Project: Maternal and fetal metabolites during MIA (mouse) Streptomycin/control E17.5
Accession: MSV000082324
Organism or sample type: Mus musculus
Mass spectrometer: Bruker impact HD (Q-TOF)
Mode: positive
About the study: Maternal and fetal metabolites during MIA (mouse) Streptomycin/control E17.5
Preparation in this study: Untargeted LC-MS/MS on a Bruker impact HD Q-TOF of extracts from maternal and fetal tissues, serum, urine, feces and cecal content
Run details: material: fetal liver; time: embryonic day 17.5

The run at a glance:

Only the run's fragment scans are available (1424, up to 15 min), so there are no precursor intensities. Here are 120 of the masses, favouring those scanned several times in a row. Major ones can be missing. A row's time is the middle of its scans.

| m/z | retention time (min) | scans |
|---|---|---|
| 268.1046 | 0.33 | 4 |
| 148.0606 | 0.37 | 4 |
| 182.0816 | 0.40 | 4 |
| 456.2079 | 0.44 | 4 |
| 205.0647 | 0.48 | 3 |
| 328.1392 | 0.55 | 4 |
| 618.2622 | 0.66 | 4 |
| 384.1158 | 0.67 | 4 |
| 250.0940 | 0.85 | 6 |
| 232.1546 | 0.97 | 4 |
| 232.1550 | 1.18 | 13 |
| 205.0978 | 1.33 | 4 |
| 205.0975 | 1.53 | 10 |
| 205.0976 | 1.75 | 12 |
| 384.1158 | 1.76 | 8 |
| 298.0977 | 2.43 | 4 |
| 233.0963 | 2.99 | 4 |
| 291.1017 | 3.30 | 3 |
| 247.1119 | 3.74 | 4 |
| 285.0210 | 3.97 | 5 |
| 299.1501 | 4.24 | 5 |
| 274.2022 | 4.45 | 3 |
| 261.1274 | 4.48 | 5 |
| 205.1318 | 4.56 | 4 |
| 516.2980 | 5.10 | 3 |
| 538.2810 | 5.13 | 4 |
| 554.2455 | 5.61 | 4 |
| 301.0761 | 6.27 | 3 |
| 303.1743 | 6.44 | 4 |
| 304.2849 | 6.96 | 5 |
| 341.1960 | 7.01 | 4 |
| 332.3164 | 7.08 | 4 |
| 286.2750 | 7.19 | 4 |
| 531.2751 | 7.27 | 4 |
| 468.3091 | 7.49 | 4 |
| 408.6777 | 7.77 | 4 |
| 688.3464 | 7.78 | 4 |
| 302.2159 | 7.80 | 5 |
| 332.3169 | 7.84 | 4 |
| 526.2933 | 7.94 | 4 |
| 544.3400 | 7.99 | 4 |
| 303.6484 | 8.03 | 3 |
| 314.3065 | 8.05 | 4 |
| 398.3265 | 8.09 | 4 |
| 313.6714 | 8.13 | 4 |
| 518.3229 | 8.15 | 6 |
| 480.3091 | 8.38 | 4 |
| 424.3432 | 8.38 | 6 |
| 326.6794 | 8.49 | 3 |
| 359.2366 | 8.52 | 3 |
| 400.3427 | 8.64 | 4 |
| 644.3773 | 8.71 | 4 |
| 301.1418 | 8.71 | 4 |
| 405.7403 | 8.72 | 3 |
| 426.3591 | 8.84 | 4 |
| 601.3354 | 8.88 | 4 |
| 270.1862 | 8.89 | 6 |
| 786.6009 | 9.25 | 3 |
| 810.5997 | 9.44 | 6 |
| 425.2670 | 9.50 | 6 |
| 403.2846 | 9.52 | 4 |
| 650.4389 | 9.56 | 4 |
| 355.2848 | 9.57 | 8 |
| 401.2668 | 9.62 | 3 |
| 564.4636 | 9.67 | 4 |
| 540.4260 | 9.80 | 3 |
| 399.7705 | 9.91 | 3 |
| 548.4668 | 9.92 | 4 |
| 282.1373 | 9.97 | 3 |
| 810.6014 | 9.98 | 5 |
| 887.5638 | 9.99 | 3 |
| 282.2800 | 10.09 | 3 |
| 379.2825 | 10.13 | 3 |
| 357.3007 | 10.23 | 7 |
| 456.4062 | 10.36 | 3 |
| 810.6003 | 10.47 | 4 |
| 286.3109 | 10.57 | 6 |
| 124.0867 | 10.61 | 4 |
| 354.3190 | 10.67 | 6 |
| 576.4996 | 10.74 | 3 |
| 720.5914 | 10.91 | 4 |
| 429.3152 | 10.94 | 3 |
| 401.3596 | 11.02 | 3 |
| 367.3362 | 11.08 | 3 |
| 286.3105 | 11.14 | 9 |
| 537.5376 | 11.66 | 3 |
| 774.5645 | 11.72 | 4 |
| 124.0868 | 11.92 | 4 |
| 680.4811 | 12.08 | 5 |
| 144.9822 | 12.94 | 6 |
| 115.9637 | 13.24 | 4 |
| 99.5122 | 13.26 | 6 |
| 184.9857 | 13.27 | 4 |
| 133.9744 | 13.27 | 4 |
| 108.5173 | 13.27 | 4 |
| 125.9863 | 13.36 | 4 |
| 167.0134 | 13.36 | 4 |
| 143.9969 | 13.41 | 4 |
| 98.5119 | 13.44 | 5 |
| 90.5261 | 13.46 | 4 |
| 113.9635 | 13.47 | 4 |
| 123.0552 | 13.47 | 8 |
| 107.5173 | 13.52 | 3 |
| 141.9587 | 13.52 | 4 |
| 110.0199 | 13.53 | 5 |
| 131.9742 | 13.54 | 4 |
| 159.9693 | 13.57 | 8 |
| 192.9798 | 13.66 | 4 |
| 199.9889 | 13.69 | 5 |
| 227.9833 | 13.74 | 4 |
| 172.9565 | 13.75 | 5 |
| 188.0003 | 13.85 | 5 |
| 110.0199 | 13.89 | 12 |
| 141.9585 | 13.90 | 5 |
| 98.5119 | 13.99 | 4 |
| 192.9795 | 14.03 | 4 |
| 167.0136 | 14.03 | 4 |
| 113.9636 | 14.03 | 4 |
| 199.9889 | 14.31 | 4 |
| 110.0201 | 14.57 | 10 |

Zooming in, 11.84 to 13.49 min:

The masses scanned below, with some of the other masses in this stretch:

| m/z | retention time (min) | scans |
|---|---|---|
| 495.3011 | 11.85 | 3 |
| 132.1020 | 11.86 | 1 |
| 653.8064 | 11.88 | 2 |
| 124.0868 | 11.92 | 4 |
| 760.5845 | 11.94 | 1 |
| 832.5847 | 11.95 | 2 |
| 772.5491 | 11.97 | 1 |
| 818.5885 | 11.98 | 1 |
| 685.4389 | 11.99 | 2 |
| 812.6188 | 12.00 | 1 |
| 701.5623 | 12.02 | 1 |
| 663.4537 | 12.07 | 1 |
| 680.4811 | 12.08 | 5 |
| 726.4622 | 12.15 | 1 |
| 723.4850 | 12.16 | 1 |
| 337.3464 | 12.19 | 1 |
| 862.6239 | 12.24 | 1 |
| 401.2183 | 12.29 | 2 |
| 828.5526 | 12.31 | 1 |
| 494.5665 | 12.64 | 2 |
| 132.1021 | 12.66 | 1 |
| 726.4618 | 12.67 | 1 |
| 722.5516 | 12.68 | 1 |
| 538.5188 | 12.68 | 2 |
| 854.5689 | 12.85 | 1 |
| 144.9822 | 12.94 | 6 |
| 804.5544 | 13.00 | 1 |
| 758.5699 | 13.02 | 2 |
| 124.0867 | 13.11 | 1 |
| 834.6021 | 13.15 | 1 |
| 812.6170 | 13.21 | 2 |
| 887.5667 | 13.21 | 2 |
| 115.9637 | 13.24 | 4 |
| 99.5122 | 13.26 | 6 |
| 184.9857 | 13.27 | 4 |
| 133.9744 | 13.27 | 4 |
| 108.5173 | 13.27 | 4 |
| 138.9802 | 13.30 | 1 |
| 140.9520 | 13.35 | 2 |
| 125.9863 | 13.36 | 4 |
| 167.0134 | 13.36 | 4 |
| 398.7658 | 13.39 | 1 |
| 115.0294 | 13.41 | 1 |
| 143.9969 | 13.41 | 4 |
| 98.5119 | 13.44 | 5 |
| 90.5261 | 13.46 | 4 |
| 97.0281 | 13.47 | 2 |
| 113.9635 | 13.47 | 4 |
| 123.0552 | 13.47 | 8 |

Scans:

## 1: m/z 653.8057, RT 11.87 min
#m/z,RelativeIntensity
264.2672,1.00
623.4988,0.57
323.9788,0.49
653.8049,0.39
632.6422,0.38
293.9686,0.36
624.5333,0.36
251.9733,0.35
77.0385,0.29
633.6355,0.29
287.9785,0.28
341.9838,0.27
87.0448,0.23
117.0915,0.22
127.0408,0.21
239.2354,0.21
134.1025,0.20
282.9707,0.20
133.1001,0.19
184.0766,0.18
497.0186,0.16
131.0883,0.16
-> Low-mass fragments fit 87.0448 C4H7O2+, 77.0385 C6H5+.

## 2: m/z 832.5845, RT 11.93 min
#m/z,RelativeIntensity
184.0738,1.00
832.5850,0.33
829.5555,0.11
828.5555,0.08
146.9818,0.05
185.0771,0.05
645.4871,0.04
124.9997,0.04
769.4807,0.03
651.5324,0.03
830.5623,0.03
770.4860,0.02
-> C48H83NO8P+; most likely C48H82NO8P as [M+H]+. No structure assigned.
Peaks:
184.0738 C5H15NO4P+
832.5850 C48H83NO8P+ precursor

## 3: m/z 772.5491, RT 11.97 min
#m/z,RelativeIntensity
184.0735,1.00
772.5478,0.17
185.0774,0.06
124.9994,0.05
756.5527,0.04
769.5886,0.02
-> Probably PC 34:3;O, C42H78NO9P, as [M+H]+.
Peaks:
124.9994 C2H6O4P+
184.0735 C5H15NO4P+
772.5478 C42H79NO9P+ precursor

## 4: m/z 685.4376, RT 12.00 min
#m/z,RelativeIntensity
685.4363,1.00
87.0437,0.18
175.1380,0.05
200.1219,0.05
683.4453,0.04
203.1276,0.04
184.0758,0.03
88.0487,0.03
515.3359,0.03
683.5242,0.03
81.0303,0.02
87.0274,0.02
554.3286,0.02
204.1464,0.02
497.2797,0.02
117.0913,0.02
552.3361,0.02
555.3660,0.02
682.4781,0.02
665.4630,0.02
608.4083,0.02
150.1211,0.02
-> Ion formula probably C42H63NaO4P+. This ion alone may not settle the call.

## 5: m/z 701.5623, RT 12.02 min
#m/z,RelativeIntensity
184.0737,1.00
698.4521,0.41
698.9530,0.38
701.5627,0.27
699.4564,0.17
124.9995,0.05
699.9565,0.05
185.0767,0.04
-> [M+H]+ of SM 34:2;O2, C39H77N2O6P (rule-based lipid annotation).
Peaks:
124.9995 C2H6O4P+
184.0737 C5H15NO4P+
701.5627 C39H78N2O6P+ precursor

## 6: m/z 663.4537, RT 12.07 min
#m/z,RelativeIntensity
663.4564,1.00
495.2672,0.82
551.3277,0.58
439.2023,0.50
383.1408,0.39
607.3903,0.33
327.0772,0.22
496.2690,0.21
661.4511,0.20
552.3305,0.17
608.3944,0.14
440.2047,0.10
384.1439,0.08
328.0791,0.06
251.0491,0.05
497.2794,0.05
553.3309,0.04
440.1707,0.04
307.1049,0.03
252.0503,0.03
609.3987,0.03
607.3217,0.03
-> Neutral formula C42H63O4P ([M+H]+); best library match Tris(2,4-di-tert-butylphenyl)phosphate, SMILES CC(C)(C)c1ccc(OP(=O)(Oc2ccc(C(C)(C)C)cc2C(C)(C)C)Oc2ccc(C(C)(C)C)cc2C(C)(C)C)c(C(C)(C)C)c1.
Peaks:
383.1408 C22H24O4P+
439.2023 C26H32O4P+
495.2672 C30H40O4P+
551.3277 C34H48O4P+
607.3903 C38H56O4P+ (C4H8 lost)
663.4564 C42H64O4P+ precursor

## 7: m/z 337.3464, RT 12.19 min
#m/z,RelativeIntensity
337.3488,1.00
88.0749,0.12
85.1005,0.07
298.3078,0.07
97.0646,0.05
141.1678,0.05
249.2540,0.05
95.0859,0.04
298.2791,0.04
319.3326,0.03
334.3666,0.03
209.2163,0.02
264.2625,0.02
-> Low-mass fragments fit 95.0859 C7H11+, 88.0749 C4H10NO+, 85.1005 C6H13+.

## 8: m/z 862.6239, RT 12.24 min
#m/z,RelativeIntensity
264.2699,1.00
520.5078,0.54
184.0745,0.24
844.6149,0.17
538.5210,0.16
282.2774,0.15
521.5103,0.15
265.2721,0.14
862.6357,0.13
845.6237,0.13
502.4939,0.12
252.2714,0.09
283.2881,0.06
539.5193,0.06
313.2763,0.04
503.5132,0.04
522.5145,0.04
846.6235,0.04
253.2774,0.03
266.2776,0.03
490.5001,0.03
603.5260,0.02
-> Hex2Cer 18:1;O2/16:0, C46H87NO13, [M+H]+ (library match). Double-bond positions are not determined.
Peaks:
264.2699 C18H34N+
282.2774 C18H36NO+
490.5001 C33H64NO+
520.5078 C34H66NO2+
538.5210 C34H68NO3+
844.6149 C46H86NO12+ (H2O lost)

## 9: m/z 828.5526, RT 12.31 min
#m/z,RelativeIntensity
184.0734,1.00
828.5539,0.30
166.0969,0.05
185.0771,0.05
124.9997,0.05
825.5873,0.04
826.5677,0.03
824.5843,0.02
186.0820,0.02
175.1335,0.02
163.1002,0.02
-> Lipid: PC 40:9 (C48H78NO8P, [M+H]+).
Peaks:
124.9997 C2H6O4P+
184.0734 C5H15NO4P+
828.5539 C48H79NO8P+ precursor

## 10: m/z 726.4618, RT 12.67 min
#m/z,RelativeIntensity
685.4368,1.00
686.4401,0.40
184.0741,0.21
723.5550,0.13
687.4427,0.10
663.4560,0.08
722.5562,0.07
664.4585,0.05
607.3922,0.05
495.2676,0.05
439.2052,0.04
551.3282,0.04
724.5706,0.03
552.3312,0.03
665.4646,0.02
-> Ranked ion formulas (unconfirmed): C35H68NO14+ 0.15.

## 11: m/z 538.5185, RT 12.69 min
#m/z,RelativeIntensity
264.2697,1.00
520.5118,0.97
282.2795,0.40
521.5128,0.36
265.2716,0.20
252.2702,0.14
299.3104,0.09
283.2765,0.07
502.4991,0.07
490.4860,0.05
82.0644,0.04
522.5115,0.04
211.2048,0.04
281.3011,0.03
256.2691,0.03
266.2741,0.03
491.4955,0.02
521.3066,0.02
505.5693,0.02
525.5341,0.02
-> [M+H]+ of Cer 18:1;O2/16:0, C34H67NO3 (rule-based lipid annotation). Double-bond positions are not determined.
Peaks:
82.0644 C5H8N+
252.2702 C17H34N+
264.2697 C18H34N+
282.2795 C18H36NO+
502.4991 C34H64NO+ (2 H2O lost)
520.5118 C34H66NO2+ (H2O lost)

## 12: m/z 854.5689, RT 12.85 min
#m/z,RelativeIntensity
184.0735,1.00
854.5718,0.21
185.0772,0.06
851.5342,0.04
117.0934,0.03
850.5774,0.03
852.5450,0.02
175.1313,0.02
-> Fragments are those of a phosphatidylcholine. Mass fits PC 42:10, C50H80NO8P, as [M+H]+.
Peaks:
184.0735 C5H15NO4P+
854.5718 C50H81NO8P+ precursor

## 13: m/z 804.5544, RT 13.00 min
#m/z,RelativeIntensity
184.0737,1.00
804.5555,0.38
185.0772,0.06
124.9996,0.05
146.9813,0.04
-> Lipid PC 38:7 (C46H78NO8P, [M+H]+); chains and positions are not fixed.
Peaks:
124.9996 C2H6O4P+
184.0737 C5H15NO4P+
804.5555 C46H79NO8P+ precursor

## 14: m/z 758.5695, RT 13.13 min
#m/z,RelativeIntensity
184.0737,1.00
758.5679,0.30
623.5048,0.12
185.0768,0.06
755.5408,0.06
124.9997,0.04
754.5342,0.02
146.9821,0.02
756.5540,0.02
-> Tentatively the lipid PC 34:2 (C42H80NO8P, [M+H]+).
Peaks:
184.0737 C5H15NO4P+
758.5679 C42H81NO8P+ precursor

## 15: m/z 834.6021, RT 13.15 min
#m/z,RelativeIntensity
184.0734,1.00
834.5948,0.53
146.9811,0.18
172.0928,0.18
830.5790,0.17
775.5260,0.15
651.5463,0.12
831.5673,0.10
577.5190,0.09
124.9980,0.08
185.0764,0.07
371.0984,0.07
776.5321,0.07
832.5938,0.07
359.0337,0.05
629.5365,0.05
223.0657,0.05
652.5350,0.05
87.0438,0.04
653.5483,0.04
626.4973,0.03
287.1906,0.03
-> The ion is C46H86NNaO8P+. This ion alone may not settle the call.
Peaks:
146.9811 C2H5NaO4P+
172.0928 C6H15NNaO3+
775.5260 C43H77NaO8P+ (C3H9N lost)
834.5948 C46H86NNaO8P+ precursor

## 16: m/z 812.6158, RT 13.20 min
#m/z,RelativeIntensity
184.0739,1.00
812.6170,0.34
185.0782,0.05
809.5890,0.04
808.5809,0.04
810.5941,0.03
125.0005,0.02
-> phosphatidylcholine; PC 38:3; C46H86NO8P; [M+H]+.

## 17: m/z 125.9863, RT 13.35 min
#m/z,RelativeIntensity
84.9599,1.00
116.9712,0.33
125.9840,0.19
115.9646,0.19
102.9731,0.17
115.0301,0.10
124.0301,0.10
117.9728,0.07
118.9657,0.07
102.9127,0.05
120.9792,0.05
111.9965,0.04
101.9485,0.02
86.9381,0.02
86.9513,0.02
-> Likely inorganic or metal-containing ion.

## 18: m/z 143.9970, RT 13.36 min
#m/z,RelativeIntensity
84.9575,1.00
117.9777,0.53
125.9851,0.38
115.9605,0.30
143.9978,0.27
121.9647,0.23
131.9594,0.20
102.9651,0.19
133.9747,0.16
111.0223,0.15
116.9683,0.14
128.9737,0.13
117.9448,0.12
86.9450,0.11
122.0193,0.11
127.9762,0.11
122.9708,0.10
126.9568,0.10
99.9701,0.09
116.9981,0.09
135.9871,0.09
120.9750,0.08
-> Likely inorganic or metal-containing ion.

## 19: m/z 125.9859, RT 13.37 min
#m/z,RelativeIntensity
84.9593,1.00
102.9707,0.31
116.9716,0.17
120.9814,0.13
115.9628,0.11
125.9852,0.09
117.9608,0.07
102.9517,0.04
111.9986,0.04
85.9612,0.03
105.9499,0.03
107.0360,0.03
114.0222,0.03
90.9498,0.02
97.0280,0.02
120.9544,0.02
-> Likely inorganic or metal-containing ion.

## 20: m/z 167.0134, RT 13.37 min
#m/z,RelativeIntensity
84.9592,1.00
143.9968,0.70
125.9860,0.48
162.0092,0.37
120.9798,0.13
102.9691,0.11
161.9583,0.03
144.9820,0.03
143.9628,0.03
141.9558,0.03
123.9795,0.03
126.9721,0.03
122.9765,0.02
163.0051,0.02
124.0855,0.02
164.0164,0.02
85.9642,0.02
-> Likely inorganic or metal-containing ion.

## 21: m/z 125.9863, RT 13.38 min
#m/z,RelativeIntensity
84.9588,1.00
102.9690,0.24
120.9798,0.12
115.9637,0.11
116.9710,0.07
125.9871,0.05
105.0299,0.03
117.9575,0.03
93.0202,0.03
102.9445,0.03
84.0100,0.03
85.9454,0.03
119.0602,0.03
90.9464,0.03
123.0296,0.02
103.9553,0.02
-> Likely inorganic or metal-containing ion.

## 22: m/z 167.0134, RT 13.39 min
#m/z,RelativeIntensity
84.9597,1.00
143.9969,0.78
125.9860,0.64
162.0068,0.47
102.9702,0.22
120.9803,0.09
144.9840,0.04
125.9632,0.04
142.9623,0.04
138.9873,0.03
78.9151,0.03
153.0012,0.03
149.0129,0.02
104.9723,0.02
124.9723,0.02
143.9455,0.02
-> Likely inorganic or metal-containing ion.

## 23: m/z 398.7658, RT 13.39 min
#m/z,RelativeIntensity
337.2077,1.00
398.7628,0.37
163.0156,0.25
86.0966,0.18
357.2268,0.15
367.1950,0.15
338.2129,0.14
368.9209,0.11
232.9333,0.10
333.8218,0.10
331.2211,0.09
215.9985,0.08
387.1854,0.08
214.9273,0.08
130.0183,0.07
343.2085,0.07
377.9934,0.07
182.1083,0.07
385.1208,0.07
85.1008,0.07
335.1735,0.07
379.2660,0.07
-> Low-mass fragments fit 86.0966 C5H12N+, 85.1008 C6H13+.

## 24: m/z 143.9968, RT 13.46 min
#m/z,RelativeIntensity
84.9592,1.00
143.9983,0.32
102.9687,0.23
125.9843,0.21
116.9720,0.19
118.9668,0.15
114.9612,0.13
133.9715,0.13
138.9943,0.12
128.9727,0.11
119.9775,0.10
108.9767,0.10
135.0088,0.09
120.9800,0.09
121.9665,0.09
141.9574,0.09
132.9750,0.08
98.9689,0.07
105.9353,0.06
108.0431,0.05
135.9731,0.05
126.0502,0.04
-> Likely inorganic or metal-containing ion. A better scan would help confirm this.

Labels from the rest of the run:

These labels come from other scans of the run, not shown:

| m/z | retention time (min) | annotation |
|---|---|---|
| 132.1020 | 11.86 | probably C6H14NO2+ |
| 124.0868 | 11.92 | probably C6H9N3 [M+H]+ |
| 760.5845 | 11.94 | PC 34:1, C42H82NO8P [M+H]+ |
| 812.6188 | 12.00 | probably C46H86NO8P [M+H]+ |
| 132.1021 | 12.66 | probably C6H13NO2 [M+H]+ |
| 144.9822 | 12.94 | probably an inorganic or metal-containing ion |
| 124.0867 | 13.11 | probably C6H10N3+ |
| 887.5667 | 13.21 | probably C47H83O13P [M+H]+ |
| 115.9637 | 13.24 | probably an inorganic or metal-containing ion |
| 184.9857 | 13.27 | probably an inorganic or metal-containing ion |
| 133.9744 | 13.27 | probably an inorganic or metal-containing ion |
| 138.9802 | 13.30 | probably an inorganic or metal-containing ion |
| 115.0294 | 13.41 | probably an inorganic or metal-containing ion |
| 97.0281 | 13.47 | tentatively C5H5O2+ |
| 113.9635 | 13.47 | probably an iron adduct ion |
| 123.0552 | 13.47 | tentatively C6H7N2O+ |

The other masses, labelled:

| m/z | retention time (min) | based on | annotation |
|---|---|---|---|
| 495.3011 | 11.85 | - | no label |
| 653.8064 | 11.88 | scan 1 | no label |
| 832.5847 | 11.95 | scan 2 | probably C48H82NO8P [M+H]+ |
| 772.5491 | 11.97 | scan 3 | likely PC 34:3;O, C42H78NO9P [M+H]+ |
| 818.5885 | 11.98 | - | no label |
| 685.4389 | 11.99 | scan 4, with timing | probably [M+Na]+ of the molecule that gives 663.4537 (putatively Tris(2,4-di-tert-butylphenyl)phosphate), usually a lab contaminant |
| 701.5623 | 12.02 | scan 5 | SM 34:2;O2, C39H77N2O6P [M+H]+ |
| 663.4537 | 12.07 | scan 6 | putatively Tris(2,4-di-tert-butylphenyl)phosphate, C42H63O4P [M+H]+, usually a lab contaminant |
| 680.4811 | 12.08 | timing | probably [M+NH4]+ of the molecule that gives 663.4537 (putatively Tris(2,4-di-tert-butylphenyl)phosphate), usually a lab contaminant |
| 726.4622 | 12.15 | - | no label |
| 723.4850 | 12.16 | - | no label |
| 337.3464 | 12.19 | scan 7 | no label |
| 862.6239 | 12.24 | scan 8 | putatively Hex2Cer 18:1;O2/16:0, C46H87NO13 [M+H]+ |
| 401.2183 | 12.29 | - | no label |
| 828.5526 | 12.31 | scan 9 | PC 40:9, C48H78NO8P [M+H]+ |
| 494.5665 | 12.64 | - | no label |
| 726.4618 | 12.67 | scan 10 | no label |
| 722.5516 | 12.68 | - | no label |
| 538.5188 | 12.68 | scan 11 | Cer 18:1;O2/16:0, C34H67NO3 [M+H]+ |
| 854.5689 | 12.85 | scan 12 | PC 42:10, C50H80NO8P [M+H]+ |
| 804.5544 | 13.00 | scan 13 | PC 38:7, C46H78NO8P [M+H]+ |
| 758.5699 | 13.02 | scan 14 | tentatively PC 34:2, C42H80NO8P [M+H]+ |
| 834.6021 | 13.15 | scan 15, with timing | probably [M+Na]+ of the molecule that gives 812.6170 (PC 38:3) |
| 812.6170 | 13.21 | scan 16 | PC 38:3, C46H86NO8P [M+H]+ |
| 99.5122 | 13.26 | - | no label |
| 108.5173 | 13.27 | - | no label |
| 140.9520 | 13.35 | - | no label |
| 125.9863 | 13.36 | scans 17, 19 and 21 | probably an inorganic or metal-containing ion |
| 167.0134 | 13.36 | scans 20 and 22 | probably an inorganic or metal-containing ion |
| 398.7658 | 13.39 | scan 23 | no label |
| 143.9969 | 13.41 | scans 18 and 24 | probably an inorganic or metal-containing ion |
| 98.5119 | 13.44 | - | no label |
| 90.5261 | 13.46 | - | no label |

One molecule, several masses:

- At 12.07 min, 3 masses probably come from one molecule, putatively Tris(2,4-di-tert-butylphenyl)phosphate (C42H63O4P), usually a lab contaminant: 663.4537 [M+H]+, 685.4389 [M+Na]+ and 680.4811 [M+NH4]+.
- At 13.21 min, 2 masses probably come from one molecule, PC 38:3 (C46H86NO8P): 812.6170 [M+H]+ and 834.6021 [M+Na]+.